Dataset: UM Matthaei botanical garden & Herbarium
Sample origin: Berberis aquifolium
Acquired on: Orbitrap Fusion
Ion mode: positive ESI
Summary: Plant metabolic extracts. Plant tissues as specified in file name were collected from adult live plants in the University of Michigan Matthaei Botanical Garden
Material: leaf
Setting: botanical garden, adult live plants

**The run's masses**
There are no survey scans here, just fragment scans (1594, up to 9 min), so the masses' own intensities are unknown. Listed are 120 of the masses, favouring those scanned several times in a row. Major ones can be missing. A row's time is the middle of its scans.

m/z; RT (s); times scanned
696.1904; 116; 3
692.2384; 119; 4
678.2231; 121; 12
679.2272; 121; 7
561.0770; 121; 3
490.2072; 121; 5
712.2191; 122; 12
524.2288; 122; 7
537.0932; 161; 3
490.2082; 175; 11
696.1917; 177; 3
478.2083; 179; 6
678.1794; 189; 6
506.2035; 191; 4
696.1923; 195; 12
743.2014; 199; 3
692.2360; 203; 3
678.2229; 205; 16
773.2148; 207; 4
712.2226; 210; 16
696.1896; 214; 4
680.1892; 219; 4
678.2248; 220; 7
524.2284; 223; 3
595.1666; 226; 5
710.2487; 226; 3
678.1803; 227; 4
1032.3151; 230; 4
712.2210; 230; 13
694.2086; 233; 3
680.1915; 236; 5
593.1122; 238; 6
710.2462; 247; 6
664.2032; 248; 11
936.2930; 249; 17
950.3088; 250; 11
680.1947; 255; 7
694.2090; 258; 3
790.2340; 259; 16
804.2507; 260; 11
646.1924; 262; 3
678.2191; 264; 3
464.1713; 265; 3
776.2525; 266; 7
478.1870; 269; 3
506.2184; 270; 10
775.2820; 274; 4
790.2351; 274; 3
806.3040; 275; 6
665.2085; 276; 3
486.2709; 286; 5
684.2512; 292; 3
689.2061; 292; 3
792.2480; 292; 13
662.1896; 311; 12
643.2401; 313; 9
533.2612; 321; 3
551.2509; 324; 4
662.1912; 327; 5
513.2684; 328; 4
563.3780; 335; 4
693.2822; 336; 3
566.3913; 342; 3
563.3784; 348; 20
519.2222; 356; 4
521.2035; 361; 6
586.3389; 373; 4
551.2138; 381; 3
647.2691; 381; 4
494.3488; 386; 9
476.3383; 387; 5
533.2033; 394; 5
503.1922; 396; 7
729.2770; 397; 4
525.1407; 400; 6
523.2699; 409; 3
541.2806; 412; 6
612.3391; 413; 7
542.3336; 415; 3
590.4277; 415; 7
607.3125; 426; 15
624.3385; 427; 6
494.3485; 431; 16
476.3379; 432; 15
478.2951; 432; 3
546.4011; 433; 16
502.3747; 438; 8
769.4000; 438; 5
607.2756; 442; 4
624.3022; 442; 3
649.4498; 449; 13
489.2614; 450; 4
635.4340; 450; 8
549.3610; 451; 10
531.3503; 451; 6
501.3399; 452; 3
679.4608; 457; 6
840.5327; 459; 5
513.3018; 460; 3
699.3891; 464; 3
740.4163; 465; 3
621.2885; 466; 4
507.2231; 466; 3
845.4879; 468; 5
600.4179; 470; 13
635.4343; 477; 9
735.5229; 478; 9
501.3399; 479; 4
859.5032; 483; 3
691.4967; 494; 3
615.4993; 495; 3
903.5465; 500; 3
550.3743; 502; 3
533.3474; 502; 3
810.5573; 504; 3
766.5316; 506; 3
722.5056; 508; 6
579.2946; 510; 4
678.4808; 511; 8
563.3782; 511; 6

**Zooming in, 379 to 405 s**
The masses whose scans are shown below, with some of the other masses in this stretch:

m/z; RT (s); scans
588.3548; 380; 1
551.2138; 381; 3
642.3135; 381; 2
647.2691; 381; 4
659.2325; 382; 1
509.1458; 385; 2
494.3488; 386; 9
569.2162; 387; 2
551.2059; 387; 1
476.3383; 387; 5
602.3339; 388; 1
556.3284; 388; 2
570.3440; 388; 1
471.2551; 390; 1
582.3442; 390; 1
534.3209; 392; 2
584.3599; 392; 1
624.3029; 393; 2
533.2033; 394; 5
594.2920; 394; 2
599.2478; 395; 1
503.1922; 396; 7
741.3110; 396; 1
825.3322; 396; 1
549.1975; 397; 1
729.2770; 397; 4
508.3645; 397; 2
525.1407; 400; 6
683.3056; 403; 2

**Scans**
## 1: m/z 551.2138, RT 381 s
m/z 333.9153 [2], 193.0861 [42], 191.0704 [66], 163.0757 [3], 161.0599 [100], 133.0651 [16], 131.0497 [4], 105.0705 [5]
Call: Ion formula C27H35O12+; adduct and structure open. Confidence 1.00.
Peaks: 193.0861 C11H13O3+ | 191.0704 C11H11O3+ | 161.0599 C10H9O2+ | 133.0651 C9H9O+ | 105.0705 C8H9+

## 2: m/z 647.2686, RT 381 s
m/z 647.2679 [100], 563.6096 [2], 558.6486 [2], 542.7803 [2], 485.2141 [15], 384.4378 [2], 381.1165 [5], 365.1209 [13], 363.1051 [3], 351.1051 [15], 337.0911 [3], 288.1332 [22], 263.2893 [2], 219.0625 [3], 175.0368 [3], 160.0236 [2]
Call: Likely formula C31H44O13 ([M+Na]+, ion C31H44NaO13+). Confidence 0.95.
Peaks: 647.2679 C31H44NaO13+ precursor | 485.2141 C25H34NaO8+ | 381.1165 C16H22NaO9+ | 365.1209 C16H22NaO8+ | 363.1051 C16H20NaO8+ | 351.1051 C15H20NaO8+ | 288.1332 C15H21NaO4+• | 219.0625 C10H12NaO4+ | 175.0368 C8H8NaO3+

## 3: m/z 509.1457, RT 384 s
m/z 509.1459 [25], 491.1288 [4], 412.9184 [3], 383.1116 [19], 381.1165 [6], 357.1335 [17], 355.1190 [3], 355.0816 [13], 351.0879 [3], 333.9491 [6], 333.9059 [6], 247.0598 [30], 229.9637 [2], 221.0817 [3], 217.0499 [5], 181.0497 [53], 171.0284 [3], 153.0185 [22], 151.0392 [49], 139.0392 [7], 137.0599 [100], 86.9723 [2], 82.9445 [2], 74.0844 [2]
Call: Ranked ion formulas (unconfirmed): C27H25O10+ 0.27. Small ions: 139.0392 C7H7O3+.

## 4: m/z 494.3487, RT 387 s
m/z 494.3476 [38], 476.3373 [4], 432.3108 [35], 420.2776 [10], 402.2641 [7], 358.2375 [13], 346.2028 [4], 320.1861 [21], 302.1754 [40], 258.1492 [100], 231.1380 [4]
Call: No confident match or formula.

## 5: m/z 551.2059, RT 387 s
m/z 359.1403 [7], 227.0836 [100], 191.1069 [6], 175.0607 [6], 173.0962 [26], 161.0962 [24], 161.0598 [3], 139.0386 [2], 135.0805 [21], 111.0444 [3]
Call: Ranked ion formulas (unconfirmed): C26H35N2O9S+ 0.12.

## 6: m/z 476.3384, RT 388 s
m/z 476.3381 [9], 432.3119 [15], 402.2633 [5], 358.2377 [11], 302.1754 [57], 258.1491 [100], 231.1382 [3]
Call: Ranked ion formulas (unconfirmed): C28H46NO5+ 0.62. Assuming C28H46NO5+: peaks explained: 432.3119 C26H42NO4+, 402.2633 C24H36NO4+, 358.2377 C22H32NO3+, 302.1754 C18H24NO3+, 258.1491 C16H20NO2+.

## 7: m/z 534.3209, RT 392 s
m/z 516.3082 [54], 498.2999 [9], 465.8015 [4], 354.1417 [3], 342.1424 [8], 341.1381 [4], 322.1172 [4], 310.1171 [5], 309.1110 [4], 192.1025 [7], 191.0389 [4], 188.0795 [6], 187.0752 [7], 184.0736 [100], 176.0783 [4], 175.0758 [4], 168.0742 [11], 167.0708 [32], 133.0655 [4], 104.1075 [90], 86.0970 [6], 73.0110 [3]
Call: Likely the lipid PC 18:2 (C26H48NO8P, [M+H]+). Confidence 0.83.
Peaks: 516.3082 C26H47NO7P+ loss of H2O | 498.2999 C26H45NO6P+ loss of 2 H2O | 341.1381 C13H26O8P+ | 192.1025 C11H14NO2+ | 187.0752 C12H11O2+ | 184.0736 C5H15NO4P+ | 167.0708 C9H11O3+ | 133.0655 C9H9O+ | 104.1075 C5H14NO+ | 86.0970 C5H12N+

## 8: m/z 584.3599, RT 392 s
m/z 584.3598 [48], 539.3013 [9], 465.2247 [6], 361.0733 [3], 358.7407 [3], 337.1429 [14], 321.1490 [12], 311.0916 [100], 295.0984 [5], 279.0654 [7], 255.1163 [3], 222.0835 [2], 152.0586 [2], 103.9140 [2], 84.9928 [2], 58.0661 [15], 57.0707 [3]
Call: Ranked ion formulas (unconfirmed): C34H50NO7+ 0.29.

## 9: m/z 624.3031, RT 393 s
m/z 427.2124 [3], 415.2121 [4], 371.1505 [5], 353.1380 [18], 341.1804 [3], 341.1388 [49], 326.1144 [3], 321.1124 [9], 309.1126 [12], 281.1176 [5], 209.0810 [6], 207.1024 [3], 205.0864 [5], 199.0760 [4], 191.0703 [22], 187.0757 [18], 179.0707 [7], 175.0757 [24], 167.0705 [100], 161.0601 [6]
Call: Likely formula C31H42O12 ([M+NH4]+, ion C31H46NO12+). Confidence 0.89.
Structure candidates for C31H42O12 [M+NH4]+, most likely first: CCCCOCC=Cc1cc(OC)c2c(c1)C(COC1OC(CO)C(O)C(O)C1O)C(c1cc(OC)c(O)c(OC)c1)O2 (in silico) (12%) | CCCCOCC=Cc1cc(OC)c2c(c1)C(CO)C(c1cc(OC)c(OC3OC(CO)C(O)C(O)C3O)c(OC)c1)O2 (in silico) (5%) | not listed (83%)
Peaks: 371.1505 C21H23O6+ | 341.1388 C20H21O5+ | 321.1124 C20H17O4+ | 309.1126 C19H17O4+ | 281.1176 C18H17O3+ | 209.0810 C11H13O4+ | 205.0864 C12H13O3+ | 191.0703 C11H11O3+ | 187.0757 C12H11O2+ | 179.0707 C10H11O3+ | 175.0757 C11H11O2+ | 167.0705 C9H11O3+ | 161.0601 C10H9O2+

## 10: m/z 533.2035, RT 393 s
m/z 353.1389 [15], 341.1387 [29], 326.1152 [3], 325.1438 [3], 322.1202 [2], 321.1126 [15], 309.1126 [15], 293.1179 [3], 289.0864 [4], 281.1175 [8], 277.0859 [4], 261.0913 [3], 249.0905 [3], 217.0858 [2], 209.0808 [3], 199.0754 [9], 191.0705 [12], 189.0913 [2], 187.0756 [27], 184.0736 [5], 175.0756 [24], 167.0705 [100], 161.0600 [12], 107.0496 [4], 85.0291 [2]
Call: Tentatively COc1cc(C2Oc3c(OC)cc(C=CCO)cc3C2COC2OC(CO)C(O)C(O)C2O)cc(OC)c1O or a related isomer (C27H34O12, [M+H-H2O]+). Confidence 0.51. Class: 2-arylbenzofuran flavonoids.
Peaks: 353.1389 C21H21O5+ | 341.1387 C20H21O5+ | 321.1126 C20H17O4+ | 309.1126 C19H17O4+ | 289.0864 C19H13O3+ | 281.1175 C18H17O3+ | 199.0754 C13H11O2+ | 191.0705 C11H11O3+ | 187.0756 C12H11O2+ | 175.0756 C11H11O2+ | 167.0705 C9H11O3+ | 161.0600 C10H9O2+ | 107.0496 C7H7O+

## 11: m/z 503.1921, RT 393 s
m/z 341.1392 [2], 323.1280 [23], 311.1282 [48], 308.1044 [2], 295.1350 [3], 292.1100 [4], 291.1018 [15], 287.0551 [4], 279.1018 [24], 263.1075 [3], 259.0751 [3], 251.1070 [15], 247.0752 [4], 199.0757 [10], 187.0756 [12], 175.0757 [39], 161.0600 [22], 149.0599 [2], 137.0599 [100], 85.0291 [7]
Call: Ion formula C26H31O10+; adduct and structure open. Confidence 1.00.
Peaks: 323.1280 C20H19O4+ | 311.1282 C19H19O4+ | 291.1018 C19H15O3+ | 279.1018 C18H15O3+ | 251.1070 C17H15O2+ | 199.0757 C13H11O2+ | 187.0756 C12H11O2+ | 175.0757 C11H11O2+ | 161.0600 C10H9O2+ | 137.0599 C8H9O2+ | 85.0291 C4H5O2+

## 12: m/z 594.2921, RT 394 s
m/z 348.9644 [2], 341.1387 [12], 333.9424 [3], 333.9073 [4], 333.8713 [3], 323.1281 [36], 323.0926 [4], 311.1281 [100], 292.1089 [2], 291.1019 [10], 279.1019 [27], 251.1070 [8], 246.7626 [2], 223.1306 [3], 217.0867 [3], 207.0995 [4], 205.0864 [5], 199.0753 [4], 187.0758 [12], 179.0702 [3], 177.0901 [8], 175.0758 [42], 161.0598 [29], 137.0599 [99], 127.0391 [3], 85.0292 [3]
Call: Likely formula C30H40O11 ([M+NH4]+, ion C30H44NO11+). Confidence 0.98. Class: 2-arylbenzofuran flavonoids.
Structure candidates for C30H40O11 [M+NH4]+, most likely first: CCCCOCC=Cc1cc(OC)c2c(c1)C(CO)C(c1ccc(OC3OC(CO)C(O)C(O)C3O)c(OC)c1)O2 (in silico) (12%) | not listed (88%)
Peaks: 341.1387 C20H21O5+ | 323.1281 C20H19O4+ | 311.1281 C19H19O4+ | 291.1019 C19H15O3+ | 279.1019 C18H15O3+ | 251.1070 C17H15O2+ | 205.0864 C12H13O3+ | 187.0758 C12H11O2+ | 175.0758 C11H11O2+ | 161.0598 C10H9O2+ | 137.0599 C8H9O2+

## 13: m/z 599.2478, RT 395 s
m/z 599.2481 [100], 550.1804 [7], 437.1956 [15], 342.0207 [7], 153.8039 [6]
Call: Comes out with scan 12, and together they fit one molecule, C30H40O11, as [M+NH4]+ there and [M+Na]+ here. So this ion is probably C30H40NaO11+.

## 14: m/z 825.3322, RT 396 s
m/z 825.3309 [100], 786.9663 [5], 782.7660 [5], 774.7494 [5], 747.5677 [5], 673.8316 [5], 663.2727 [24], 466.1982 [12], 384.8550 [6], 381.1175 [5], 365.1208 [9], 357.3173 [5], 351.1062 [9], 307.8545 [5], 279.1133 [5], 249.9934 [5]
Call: Tentative composition C38H58NaO16S+. This ion alone may not settle the call. Confidence 0.74.
Peaks: 825.3309 C38H58NaO16S+ precursor | 663.2727 C30H47O14S+

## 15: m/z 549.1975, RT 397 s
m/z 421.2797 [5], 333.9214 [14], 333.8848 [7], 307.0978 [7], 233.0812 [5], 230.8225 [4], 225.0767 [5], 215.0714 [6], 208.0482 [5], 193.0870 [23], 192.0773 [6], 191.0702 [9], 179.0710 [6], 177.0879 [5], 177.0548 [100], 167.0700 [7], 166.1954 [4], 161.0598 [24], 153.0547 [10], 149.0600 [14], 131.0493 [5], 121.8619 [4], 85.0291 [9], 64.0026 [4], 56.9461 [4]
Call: Ion formula C27H33O12+; adduct and structure open. Confidence 1.00.
Peaks: 307.0978 C19H15O4+ | 233.0812 C13H13O4+ | 225.0767 C11H13O5+ | 215.0714 C13H11O3+ | 193.0870 C11H13O3+ | 191.0702 C11H11O3+ | 179.0710 C10H11O3+ | 177.0548 C10H9O3+ | 167.0700 C9H11O3+ | 161.0598 C10H9O2+ | 153.0547 C8H9O3+ | 149.0600 C9H9O2+ | 131.0493 C9H7O+ | 85.0291 C4H5O2+

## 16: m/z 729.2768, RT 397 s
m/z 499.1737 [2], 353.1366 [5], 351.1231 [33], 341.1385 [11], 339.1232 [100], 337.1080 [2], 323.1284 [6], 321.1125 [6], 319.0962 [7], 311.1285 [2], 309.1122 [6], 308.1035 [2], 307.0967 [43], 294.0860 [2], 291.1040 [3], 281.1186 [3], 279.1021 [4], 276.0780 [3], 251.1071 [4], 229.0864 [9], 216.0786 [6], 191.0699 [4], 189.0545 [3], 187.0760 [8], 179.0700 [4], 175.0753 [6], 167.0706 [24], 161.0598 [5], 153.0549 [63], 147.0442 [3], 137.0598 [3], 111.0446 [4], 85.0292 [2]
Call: Ion formula C37H45O15+; adduct and structure open. Confidence 0.92.
Peaks: 351.1231 C21H19O5+ | 341.1385 C20H21O5+ | 339.1232 C20H19O5+ | 323.1284 C20H19O4+ | 321.1125 C20H17O4+ | 319.0962 C20H15O4+ | 309.1122 C19H17O4+ | 307.0967 C19H15O4+ | 279.1021 C18H15O3+ | 229.0864 C14H13O3+ | 191.0699 C11H11O3+ | 187.0760 C12H11O2+ | 175.0753 C11H11O2+ | 167.0706 C9H11O3+ | 161.0598 C10H9O2+ | 153.0549 C8H9O3+

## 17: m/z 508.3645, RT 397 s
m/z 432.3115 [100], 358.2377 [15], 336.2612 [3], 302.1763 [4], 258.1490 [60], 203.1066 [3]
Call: Tentative composition C29H50NO6+. A better scan would help confirm this. Confidence 0.79.
Peaks: 432.3115 C26H42NO4+ loss of C3H8O2 | 258.1490 C16H20NO2+

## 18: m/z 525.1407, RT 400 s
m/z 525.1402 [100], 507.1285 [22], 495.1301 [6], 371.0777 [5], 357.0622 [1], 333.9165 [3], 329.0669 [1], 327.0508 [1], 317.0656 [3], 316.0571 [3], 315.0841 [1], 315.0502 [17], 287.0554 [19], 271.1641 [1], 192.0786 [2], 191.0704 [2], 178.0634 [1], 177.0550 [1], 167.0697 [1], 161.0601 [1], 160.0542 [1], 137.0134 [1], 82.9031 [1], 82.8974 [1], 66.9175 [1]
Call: Likely formula C27H24O11 ([M+H]+, ion C27H25O11+). Confidence 0.97.
Structure candidates for C27H24O11 [M+H]+, most likely first: Palstatin, COc1cc(C2Oc3cc(-c4cc(=O)c5c(O)cc(O)cc5o4)cc(OC)c3OC2CO)cc(OC)c1O (48%) | not listed (52%)
Peaks: 525.1402 C27H25O11+ precursor | 507.1285 C27H23O10+ loss of H2O | 495.1301 C26H23O10+ loss of CH2O | 371.0777 C19H15O8+ | 357.0622 C18H13O8+ | 327.0508 C17H11O7+ | 317.0656 C16H13O7+ | 316.0571 C16H12O7+• | 315.0502 C16H11O7+ | 287.0554 C15H11O6+ | 191.0704 C11H11O3+ | 177.0550 C10H9O3+ | 167.0697 C9H11O3+ | 161.0601 C10H9O2+

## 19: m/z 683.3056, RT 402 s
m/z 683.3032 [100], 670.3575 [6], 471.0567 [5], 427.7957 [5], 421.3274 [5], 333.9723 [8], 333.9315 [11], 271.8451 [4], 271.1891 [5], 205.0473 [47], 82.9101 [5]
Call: Tentative composition C35H48NaO12+. A better scan would help confirm this. Confidence 0.69.
Peaks: 683.3032 C35H48NaO12+ precursor | 471.0567 C20H16NaO12+ | 271.1891 C13H28NaO4+ | 205.0473 C9H10NaO4+

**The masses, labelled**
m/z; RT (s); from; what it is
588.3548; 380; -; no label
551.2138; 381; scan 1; C27H35O12+
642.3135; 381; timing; probably [M+NH4]+ of the molecule that gives 647.2691 (C31H44O13)
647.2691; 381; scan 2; probably C31H44O13 [M+Na]+
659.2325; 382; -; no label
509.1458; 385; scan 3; no label
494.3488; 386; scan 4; no label
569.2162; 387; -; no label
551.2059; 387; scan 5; no label
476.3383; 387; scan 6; no label
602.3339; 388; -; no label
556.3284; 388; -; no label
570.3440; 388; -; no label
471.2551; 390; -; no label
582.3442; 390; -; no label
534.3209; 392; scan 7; likely PC 18:2, C26H48NO8P [M+H]+
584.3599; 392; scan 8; no label
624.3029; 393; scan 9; probably C31H42O12 [M+NH4]+
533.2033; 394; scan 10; tentatively COc1cc(C2Oc3c(OC)cc(C=CCO)cc3C2COC2OC(CO)C(O)C(O)C2O)cc(OC)c1O or an isomer, C27H34O12 [M+H-H2O]+
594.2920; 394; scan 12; probably C30H40O11 [M+NH4]+
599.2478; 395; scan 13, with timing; probably [M+Na]+ of the molecule that gives 594.2920 (C30H40O11)
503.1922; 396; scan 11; C26H31O10+
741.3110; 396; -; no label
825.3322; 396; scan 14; tentatively C38H58NaO16S+
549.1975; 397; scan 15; C27H33O12+
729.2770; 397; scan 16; C37H45O15+
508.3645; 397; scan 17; tentatively C29H50NO6+
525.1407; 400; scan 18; probably C27H24O11 [M+H]+
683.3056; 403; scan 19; tentatively C35H48NaO12+

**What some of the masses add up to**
- At 381 s, 2 masses probably come from one molecule, C31H44O13: 647.2691 [M+Na]+ and 642.3135 [M+NH4]+.
- At 394 s, 2 masses probably come from one molecule, C30H40O11: 594.2920 [M+NH4]+ and 599.2478 [M+Na]+.